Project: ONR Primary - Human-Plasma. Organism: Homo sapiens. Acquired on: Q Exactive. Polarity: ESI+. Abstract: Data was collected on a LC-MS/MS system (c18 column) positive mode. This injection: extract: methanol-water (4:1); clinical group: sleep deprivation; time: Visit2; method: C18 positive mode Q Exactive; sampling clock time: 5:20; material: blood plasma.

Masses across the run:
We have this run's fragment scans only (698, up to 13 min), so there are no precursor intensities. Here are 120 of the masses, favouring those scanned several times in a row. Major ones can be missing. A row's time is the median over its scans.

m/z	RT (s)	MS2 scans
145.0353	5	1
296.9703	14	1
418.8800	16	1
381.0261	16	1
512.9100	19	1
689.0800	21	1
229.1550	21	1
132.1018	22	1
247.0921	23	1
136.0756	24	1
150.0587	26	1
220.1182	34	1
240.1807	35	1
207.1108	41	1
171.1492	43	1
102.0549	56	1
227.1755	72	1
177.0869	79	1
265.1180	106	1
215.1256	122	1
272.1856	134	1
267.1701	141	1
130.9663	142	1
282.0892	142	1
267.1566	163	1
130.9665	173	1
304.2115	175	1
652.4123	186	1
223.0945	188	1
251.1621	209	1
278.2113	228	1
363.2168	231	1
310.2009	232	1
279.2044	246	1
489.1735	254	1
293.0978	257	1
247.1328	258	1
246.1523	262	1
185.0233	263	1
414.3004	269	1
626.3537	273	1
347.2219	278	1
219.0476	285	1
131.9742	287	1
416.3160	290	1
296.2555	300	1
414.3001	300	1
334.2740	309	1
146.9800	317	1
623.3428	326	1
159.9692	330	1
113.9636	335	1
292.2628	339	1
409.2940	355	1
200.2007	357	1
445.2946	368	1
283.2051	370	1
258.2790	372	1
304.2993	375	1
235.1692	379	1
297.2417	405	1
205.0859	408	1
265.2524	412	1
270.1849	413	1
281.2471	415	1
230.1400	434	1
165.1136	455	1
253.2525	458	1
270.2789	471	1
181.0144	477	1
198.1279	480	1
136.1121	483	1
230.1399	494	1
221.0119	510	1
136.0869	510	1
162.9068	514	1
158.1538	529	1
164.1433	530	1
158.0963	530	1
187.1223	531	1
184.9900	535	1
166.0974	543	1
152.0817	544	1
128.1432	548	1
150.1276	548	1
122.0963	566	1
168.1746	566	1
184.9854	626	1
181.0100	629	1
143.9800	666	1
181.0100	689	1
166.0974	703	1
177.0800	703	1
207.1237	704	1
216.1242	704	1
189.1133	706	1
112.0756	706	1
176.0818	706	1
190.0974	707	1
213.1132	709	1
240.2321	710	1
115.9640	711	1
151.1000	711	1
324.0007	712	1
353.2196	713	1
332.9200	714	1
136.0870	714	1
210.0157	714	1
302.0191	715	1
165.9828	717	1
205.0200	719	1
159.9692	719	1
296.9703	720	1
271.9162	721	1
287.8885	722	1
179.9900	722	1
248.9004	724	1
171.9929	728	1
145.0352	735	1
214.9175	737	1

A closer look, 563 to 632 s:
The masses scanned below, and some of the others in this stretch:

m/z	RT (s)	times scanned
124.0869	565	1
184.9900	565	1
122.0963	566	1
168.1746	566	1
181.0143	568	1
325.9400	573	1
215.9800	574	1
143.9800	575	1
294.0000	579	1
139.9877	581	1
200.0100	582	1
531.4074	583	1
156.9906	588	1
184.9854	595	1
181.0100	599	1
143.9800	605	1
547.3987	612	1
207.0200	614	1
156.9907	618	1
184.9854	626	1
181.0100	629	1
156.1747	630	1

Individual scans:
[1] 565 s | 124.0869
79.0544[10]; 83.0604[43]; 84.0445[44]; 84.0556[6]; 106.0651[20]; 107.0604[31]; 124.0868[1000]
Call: Neutral losses: NH3 to 107.0604. The ion is C6H10N3+. Likely class: Diazines.

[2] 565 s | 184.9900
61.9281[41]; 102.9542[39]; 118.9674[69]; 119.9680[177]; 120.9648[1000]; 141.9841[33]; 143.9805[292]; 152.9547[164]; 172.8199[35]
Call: Reads as inorganic or metal-containing ion.

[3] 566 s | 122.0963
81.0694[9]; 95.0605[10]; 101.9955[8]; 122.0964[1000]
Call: The ion is C8H12N+.

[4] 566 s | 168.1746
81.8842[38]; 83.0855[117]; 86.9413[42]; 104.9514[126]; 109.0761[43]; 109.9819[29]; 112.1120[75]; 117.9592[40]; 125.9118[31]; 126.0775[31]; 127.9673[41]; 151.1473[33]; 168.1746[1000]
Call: Neutral losses: NH3 to 151.1473, C4H8 to 112.1120. Likely formula C11H21N ([M+H]+, ion C11H22N+).

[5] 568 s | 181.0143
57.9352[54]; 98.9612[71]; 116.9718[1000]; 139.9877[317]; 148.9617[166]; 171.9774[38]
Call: Reads as inorganic or metal-containing ion.

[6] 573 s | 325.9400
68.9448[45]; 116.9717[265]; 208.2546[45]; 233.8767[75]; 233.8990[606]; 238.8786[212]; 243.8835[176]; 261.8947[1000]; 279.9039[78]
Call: Reads as inorganic or metal-containing ion.

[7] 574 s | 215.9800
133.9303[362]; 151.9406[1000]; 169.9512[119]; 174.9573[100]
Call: Reads as inorganic or metal-containing ion.

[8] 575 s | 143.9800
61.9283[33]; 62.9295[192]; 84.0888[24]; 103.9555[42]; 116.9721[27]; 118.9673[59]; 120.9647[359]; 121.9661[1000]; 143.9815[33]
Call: Reads as inorganic or metal-containing ion.

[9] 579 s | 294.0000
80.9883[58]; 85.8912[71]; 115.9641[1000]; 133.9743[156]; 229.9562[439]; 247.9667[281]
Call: Reads as inorganic or metal-containing ion.

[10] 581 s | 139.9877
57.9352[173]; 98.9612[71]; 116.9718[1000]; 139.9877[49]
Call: Reads as inorganic or metal-containing ion.

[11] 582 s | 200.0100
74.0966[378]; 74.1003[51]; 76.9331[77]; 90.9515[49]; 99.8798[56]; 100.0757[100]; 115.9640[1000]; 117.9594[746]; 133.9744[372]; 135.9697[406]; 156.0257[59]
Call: Reads as inorganic or metal-containing ion.

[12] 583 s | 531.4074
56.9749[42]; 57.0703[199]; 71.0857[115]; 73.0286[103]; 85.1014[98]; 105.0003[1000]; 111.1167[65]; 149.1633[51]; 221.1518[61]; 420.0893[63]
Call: [M+H]+ of C30H58O5S; probably CCCCCCCCCCCCOC(=O)CCSCCC(=O)OCCCCCCC(O)CCCCC or a near isomer.

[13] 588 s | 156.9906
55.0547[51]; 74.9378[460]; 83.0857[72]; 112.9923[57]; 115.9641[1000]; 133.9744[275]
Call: Reads as inorganic or metal-containing ion.

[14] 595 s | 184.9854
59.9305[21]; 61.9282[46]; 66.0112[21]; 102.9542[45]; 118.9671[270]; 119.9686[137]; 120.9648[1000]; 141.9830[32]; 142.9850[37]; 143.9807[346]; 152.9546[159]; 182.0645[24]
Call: Reads as inorganic or metal-containing ion.

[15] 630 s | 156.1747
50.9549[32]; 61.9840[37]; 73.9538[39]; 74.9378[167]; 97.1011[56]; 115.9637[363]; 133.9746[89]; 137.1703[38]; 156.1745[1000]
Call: Neutral losses: C3H9N to 97.1011. Ion formula probably C10H22N+.

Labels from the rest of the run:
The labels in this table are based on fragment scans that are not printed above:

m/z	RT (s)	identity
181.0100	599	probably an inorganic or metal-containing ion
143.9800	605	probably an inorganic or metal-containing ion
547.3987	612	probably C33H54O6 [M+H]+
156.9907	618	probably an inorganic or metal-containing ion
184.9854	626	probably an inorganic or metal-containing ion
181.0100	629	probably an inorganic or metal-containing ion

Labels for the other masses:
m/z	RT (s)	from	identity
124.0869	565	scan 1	C6H10N3+
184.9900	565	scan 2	probably an inorganic or metal-containing ion
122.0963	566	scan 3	probably C8H12N+
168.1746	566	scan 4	probably C11H21N [M+H]+
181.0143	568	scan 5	probably an inorganic or metal-containing ion
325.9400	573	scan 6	probably an inorganic or metal-containing ion
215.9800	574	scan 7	probably an inorganic or metal-containing ion
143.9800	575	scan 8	probably an inorganic or metal-containing ion
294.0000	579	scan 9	probably an inorganic or metal-containing ion
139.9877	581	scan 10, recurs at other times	probably an inorganic or metal-containing ion (perhaps background, or a peak's tail)
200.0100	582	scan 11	probably an inorganic or metal-containing ion
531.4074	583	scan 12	likely CCCCCCCCCCCCOC(=O)CCSCCC(=O)OCCCCCCC(O)CCCCC or an isomer, C30H58O5S [M+H]+, usually a lab contaminant
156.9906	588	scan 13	probably an inorganic or metal-containing ion
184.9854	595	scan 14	probably an inorganic or metal-containing ion
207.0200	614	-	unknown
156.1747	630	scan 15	tentatively C10H22N+